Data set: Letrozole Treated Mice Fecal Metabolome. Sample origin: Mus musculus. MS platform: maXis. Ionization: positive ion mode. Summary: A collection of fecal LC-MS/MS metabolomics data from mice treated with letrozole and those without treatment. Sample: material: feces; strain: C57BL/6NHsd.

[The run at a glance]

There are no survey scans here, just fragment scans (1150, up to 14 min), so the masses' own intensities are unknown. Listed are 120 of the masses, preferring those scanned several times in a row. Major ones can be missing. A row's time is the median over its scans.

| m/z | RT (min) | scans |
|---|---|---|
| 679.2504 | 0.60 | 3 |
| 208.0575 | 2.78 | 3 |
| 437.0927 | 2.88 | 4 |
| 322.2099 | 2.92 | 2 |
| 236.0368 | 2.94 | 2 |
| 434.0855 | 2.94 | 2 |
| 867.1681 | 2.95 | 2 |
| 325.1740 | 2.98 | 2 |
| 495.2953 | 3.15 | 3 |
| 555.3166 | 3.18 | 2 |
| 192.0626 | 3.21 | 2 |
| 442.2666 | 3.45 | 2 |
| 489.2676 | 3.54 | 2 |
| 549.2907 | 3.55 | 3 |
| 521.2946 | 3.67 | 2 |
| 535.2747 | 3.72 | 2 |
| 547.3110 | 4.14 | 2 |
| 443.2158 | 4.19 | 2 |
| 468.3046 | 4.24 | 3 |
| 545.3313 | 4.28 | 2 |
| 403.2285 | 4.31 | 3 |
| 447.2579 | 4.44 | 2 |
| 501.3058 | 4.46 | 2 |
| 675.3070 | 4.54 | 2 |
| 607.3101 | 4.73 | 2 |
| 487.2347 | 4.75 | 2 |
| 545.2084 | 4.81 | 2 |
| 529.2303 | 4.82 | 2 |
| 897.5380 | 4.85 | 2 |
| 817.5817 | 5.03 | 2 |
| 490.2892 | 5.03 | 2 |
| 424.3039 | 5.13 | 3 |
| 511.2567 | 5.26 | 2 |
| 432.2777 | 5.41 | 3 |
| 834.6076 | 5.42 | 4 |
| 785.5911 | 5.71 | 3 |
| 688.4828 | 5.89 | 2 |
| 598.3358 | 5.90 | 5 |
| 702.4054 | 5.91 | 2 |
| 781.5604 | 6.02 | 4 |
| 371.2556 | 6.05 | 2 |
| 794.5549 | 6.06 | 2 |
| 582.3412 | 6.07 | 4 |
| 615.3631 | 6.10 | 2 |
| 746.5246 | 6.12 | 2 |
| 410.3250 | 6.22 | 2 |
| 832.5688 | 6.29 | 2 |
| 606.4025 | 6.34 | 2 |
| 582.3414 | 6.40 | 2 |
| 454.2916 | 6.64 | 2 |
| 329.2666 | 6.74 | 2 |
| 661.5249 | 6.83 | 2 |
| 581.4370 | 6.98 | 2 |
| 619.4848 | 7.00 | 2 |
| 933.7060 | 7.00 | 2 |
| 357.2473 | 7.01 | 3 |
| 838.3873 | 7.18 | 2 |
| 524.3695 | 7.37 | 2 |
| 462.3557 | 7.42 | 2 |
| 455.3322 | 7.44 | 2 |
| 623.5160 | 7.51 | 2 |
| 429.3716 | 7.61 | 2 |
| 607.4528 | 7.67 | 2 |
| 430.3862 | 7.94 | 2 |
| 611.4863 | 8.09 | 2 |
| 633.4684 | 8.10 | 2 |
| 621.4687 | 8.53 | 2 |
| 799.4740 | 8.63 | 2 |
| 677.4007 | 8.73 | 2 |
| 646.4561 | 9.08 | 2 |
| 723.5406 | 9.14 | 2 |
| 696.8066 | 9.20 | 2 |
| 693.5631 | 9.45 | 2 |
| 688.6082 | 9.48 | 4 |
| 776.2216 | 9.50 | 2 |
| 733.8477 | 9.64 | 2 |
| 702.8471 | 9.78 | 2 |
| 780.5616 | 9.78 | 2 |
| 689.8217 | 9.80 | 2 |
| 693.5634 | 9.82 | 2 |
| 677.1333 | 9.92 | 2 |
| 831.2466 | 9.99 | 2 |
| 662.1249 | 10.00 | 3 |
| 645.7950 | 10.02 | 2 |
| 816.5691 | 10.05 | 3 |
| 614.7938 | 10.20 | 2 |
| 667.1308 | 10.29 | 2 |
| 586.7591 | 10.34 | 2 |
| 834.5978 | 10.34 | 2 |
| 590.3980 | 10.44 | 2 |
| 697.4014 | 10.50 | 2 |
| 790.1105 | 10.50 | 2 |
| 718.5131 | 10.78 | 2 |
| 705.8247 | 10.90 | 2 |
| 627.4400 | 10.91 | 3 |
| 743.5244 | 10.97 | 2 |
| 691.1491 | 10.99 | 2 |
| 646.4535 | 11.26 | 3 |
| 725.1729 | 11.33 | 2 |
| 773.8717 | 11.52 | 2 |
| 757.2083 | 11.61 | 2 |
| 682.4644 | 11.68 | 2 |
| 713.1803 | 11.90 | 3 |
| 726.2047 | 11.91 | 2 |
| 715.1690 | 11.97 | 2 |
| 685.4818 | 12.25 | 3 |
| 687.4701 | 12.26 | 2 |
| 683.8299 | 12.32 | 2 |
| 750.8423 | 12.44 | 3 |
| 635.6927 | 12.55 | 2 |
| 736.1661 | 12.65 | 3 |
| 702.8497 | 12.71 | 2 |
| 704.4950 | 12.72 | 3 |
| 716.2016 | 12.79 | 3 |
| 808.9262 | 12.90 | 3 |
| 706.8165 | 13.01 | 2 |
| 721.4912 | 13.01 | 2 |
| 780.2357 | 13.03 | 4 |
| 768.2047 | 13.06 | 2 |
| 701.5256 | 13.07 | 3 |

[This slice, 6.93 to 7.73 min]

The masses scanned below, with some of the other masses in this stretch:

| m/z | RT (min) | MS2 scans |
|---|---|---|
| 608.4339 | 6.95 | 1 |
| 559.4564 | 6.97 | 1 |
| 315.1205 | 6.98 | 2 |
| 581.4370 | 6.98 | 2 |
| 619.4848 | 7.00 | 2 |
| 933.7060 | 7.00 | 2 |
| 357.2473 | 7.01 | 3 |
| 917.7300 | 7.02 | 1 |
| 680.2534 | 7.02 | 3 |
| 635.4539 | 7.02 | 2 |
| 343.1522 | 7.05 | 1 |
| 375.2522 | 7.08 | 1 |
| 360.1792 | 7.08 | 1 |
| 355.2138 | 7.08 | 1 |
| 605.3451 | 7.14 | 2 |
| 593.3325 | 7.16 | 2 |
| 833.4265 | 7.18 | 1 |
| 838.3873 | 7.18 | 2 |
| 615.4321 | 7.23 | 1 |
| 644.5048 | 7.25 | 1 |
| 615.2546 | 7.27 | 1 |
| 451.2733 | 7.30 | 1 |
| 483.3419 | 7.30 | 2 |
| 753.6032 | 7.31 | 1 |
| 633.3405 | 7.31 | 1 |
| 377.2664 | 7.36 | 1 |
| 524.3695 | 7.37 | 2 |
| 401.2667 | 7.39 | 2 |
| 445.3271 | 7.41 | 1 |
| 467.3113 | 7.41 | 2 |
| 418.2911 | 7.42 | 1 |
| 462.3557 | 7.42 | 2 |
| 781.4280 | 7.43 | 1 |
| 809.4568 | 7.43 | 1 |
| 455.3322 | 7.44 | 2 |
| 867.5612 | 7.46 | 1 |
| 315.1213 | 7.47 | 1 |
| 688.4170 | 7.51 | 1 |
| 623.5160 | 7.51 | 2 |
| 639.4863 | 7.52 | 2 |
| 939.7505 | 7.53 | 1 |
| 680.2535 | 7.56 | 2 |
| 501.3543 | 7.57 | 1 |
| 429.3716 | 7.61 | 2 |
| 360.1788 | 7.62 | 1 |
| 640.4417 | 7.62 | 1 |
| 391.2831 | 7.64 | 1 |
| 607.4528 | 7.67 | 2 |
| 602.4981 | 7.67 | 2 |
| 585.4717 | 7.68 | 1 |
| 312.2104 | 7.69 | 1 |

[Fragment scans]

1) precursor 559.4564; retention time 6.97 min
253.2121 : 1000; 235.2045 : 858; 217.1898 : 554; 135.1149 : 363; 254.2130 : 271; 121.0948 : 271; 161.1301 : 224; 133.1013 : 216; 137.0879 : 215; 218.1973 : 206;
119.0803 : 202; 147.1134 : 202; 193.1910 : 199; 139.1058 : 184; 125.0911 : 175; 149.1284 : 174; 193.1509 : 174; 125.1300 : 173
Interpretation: By mass alone: 161.1301 C12H17+, 135.1149 C10H15+, 125.1300 C9H17+, 121.0948 C4H13N2O2+.

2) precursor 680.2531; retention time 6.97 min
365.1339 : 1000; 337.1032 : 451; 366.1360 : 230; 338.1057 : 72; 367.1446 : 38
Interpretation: Candidate ion formulas, none certain: C32H42NO15+, score 0.33.

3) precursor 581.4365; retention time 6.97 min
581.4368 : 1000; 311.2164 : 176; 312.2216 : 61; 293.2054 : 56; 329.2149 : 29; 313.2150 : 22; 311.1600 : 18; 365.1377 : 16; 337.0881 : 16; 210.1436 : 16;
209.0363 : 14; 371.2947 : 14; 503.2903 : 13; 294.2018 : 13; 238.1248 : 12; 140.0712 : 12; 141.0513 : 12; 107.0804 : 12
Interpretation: Tentative composition C32H62NaO7+. (p = 0.55).
Fragment ions:
141.0513 = C5H10NaO3+
293.2054 = C16H30NaO3+
581.4368 = C32H62NaO7+ (precursor)

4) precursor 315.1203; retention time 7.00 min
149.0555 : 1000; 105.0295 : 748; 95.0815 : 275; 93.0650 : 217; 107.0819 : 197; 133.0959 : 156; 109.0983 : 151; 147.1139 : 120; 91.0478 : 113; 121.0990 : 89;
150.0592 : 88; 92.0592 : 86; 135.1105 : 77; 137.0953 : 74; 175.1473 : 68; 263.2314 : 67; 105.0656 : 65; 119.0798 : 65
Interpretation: Tentative composition C16H20NaO5+. (p = 0.58).
Fragment ions:
105.0295 = C5H6NaO+
121.0990 = C9H13+
137.0953 = C9H13O+
149.0555 = C7H10NaO2+
175.1473 = C13H19+
Candidates for C16H20O5 [M+Na]+, with the chance of each:
2-[2-(2-prop-2-ynoxyethoxy)ethoxy]ethyl benzoate, C#CCOCCOCCOCCOC(=O)c1ccccc1 (0.34)
not listed (0.66)

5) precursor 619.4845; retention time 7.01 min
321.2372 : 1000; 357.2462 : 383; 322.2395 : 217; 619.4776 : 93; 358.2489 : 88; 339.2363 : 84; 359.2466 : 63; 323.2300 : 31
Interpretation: Tentative composition C36H68NaO6+. Another ion of the same compound would help confirm this. (p = 0.71)

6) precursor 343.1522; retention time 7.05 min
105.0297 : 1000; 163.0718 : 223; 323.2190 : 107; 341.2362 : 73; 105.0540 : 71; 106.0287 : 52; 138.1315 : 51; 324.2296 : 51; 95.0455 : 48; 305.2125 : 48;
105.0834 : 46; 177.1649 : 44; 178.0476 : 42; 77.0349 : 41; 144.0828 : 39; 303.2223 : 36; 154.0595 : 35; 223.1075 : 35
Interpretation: C20H23O5+; most likely C20H22O5 as [M+H]+. No structure assigned. Some main peaks are unassigned, so the spectrum may be mixed.

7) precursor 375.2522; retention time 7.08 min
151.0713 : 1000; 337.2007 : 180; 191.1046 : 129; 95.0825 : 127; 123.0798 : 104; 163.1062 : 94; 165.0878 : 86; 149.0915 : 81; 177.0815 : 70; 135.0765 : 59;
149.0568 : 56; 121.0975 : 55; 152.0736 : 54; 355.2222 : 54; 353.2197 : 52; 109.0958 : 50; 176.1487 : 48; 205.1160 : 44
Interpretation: Tentative composition C23H35O4+. Some main peaks are unassigned, so the spectrum may be mixed.

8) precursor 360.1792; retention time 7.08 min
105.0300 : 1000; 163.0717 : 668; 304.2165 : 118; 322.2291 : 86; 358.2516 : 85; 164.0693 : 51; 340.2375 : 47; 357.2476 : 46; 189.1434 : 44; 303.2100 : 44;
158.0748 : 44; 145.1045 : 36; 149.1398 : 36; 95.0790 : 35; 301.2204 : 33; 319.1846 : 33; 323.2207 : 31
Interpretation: Tentative composition C20H26NO5+. Some main peaks are unassigned, so the spectrum may be mixed.

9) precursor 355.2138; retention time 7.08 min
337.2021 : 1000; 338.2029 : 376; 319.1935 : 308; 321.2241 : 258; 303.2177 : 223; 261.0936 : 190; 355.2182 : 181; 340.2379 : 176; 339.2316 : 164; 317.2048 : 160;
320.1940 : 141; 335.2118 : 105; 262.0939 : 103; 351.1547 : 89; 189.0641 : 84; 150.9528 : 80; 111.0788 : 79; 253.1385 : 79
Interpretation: Neutral losses: H2O to 337.2021, H2S to 321.2241.

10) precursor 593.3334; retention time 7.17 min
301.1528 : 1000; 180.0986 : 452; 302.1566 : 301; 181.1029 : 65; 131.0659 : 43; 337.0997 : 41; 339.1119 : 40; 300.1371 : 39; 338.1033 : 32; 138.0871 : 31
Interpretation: C33H45N4O6+; most likely C33H44N4O6 as [M+H]+. No structure assigned. (p = 0.95). Class: Tetrapyrroles and derivatives.
Fragment ions:
180.0986 = C8H12N4O+•
301.1528 = C17H21N2O3+
Candidates for C33H44N4O6 [M+H]+, with the chance of each:
Urobilinogen, CCC1=C(C)C(Cc2[nH]c(Cc3[nH]c(CC4NC(=O)C(C)=C4CC)c(C)c3CCC(=O)O)c(CCC(=O)O)c2C)NC1=O (0.45)
not listed (0.55)

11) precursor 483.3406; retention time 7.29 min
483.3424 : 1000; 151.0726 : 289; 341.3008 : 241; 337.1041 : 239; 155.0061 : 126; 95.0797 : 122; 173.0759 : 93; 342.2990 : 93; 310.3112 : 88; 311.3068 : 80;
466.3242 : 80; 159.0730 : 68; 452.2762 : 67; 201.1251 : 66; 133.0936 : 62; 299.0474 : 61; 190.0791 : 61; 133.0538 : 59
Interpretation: No confident match or formula.

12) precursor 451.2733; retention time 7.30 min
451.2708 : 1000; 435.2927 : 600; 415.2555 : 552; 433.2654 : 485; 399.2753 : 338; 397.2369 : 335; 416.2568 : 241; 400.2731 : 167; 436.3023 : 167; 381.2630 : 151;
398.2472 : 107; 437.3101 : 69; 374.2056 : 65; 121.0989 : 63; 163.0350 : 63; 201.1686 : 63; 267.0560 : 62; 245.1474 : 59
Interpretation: Neutral losses: 3 H2O to 397.2369.

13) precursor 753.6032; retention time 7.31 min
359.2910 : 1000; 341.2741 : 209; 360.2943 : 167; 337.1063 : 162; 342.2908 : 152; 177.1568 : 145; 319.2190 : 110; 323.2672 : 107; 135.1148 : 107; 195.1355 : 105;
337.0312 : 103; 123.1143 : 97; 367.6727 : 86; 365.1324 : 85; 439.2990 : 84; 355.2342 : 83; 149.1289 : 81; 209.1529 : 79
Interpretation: The ion is C48H81O6+. (p = 0.93).
Fragment ions:
123.1143 = C9H15+
135.1148 = C10H15+
195.1355 = C12H19O2+
359.2910 = C24H39O2+
439.2990 = C25H43O6+

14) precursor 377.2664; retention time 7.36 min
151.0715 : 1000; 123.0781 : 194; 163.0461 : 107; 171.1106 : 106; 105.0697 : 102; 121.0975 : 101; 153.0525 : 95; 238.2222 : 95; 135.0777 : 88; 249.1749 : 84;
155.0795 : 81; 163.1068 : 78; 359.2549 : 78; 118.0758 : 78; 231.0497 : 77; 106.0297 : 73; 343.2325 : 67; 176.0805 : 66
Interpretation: Tentative composition C23H37O4+. Some main peaks are unassigned, so the spectrum may be mixed.

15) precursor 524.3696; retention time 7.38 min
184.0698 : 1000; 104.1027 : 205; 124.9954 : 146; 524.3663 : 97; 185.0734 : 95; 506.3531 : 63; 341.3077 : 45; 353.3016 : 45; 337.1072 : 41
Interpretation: The ion is C26H55NO7P+. (p = 1.00).
Fragment ions:
353.3016 = C22H41O3+
506.3531 = C26H53NO6P+
524.3663 = C26H55NO7P+ (precursor)

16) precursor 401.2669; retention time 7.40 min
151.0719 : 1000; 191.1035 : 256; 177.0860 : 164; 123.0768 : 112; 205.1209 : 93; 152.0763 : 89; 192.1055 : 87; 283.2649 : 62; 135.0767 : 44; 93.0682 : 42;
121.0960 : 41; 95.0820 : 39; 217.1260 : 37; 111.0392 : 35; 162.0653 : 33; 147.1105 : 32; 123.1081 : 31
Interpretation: The ion is C25H37O4+. A better scan would help confirm this. Some main peaks are unassigned, so the spectrum may be mixed.

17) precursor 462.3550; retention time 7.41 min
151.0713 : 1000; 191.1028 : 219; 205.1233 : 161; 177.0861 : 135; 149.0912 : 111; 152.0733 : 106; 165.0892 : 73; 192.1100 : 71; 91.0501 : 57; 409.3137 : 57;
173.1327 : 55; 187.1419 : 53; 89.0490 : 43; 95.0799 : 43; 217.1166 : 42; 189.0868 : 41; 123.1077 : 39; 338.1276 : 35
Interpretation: Tentative composition C28H48NO4+. Some main peaks are unassigned, so the spectrum may be mixed.

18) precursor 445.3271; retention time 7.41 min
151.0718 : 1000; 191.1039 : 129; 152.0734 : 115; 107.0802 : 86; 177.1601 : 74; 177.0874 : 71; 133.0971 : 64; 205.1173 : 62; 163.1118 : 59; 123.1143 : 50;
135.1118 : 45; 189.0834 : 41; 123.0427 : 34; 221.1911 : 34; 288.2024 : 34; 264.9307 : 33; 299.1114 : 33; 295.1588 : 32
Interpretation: Tentative composition C28H45O4+. A better scan would help confirm this. Some main peaks are unassigned, so the spectrum may be mixed.

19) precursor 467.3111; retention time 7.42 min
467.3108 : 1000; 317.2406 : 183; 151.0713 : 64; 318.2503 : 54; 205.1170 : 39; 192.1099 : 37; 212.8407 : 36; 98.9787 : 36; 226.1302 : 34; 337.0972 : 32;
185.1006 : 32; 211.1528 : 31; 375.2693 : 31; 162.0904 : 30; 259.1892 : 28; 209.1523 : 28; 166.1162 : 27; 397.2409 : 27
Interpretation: Tentative composition C28H44NaO4+. Another ion of the same compound would help confirm this.

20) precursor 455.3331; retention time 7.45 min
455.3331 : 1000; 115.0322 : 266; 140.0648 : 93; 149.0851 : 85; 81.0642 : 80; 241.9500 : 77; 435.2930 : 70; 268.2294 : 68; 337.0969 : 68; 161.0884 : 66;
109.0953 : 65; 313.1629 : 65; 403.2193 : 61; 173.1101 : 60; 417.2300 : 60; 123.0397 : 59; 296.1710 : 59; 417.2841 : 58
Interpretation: Not annotated.

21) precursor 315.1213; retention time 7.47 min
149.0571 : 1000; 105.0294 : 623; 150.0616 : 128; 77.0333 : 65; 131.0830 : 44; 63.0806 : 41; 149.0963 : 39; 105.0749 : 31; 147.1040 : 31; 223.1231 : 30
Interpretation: Tentative composition C18H19O5+. Another ion of the same compound would help confirm this. (p = 0.60).
Fragment ions:
131.0830 = C10H11+
149.0571 = C9H9O2+

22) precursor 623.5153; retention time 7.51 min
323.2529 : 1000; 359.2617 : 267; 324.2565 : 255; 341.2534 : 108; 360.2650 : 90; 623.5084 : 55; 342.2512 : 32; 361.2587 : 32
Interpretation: The ion is C36H72NaO6+. (p = 0.97)

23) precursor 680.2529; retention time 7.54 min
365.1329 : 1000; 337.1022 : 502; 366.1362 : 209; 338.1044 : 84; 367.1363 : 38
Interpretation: Candidate ion formulas, none certain: C32H42NO15+, score 0.36.

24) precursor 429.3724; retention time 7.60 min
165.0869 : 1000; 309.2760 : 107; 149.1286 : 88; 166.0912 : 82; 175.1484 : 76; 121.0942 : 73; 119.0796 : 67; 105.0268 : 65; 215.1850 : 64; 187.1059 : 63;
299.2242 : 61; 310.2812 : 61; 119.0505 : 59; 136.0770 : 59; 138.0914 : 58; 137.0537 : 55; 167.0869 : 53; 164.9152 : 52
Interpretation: Tentative composition C29H49O2+. Some main peaks are unassigned, so the spectrum may be mixed.

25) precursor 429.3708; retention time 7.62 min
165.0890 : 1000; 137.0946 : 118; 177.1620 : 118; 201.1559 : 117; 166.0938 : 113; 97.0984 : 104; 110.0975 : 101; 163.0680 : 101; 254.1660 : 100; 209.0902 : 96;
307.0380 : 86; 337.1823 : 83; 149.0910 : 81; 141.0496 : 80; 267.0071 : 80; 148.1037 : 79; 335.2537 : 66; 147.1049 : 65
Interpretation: The ion is C29H49O2+. (p = 0.91).
Fragment ions:
137.0946 = C9H13O+
165.0890 = C10H13O2+
177.1620 = C13H21+

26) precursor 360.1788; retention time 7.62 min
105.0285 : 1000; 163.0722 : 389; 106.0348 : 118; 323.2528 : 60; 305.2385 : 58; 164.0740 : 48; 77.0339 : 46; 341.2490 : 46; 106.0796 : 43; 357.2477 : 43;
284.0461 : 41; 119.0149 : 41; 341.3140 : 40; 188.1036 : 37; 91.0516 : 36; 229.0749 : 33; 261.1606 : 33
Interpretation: Tentative composition C20H26NO5+. Another ion of the same compound would help confirm this. Some main peaks are unassigned, so the spectrum may be mixed.

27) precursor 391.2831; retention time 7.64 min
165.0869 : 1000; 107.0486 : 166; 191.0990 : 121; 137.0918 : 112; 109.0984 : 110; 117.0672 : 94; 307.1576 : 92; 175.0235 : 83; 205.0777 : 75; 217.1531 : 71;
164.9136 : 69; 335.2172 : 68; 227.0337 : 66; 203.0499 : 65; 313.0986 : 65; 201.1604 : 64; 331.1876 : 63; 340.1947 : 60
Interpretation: Tentative composition C24H39O4+. Some main peaks are unassigned, so the spectrum may be mixed.

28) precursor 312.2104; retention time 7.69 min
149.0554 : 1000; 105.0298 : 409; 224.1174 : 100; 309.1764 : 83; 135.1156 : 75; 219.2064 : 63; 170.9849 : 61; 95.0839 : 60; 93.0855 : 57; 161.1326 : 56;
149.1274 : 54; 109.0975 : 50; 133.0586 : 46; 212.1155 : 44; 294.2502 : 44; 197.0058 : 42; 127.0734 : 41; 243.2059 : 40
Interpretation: By mass alone: 135.1156 C10H15+, 95.0839 C7H11+.

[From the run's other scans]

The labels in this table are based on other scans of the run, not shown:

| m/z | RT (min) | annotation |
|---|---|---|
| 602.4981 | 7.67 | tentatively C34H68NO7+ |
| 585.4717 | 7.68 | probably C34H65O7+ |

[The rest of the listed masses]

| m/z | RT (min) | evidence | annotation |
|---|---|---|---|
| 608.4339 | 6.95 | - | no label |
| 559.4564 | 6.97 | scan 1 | no label |
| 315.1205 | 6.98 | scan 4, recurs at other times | tentatively C16H20NaO5+ (perhaps background, or a peak's tail) |
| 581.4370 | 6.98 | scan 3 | tentatively C32H62NaO7+ |
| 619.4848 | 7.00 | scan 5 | tentatively C36H68NaO6+ |
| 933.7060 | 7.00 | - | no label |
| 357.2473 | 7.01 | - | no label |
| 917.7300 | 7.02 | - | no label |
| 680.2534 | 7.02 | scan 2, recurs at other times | no label (perhaps background, or a peak's tail) |
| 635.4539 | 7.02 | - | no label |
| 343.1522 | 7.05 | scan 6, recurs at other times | probably C20H22O5 [M+H]+ (the spectrum may be mixed) (perhaps background, or a peak's tail) |
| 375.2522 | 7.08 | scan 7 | tentatively C23H35O4+ (the spectrum may be mixed) |
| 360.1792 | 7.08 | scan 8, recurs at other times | tentatively C20H26NO5+ (the spectrum may be mixed) (perhaps background, or a peak's tail) |
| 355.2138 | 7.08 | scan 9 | no label |
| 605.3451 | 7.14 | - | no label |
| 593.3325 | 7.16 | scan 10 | probably C33H44N4O6 [M+H]+ |
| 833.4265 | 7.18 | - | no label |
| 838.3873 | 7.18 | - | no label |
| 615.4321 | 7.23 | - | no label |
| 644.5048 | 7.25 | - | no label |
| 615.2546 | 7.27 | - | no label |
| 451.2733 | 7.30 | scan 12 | no label |
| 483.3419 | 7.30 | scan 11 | no label |
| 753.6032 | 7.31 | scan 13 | C48H81O6+ |
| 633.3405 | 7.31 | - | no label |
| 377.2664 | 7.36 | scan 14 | tentatively C23H37O4+ (the spectrum may be mixed) |
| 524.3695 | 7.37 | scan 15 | C26H55NO7P+ |
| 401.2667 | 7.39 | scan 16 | probably C25H37O4+ (the spectrum may be mixed) |
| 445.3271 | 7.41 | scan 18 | tentatively C28H45O4+ (the spectrum may be mixed) |
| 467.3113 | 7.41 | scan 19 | tentatively C28H44NaO4+ |
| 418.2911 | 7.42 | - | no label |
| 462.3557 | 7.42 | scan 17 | tentatively C28H48NO4+ (the spectrum may be mixed) |
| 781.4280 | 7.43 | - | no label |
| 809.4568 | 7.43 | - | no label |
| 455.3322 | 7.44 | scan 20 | no label |
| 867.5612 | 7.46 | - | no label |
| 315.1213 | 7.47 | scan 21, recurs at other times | tentatively C18H19O5+ (perhaps background, or a peak's tail) |
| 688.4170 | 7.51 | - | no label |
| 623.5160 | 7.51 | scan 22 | C36H72NaO6+ |
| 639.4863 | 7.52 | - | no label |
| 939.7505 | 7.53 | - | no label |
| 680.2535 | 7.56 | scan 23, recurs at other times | no label (perhaps background, or a peak's tail) |
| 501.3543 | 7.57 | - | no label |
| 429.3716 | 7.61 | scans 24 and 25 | tentatively C29H49O2+ (the spectrum may be mixed) |
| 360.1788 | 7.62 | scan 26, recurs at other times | tentatively C20H26NO5+ (the spectrum may be mixed) (perhaps background, or a peak's tail) |
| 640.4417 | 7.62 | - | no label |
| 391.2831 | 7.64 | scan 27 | tentatively C24H39O4+ (the spectrum may be mixed) |
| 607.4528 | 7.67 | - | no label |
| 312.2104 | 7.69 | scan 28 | no label |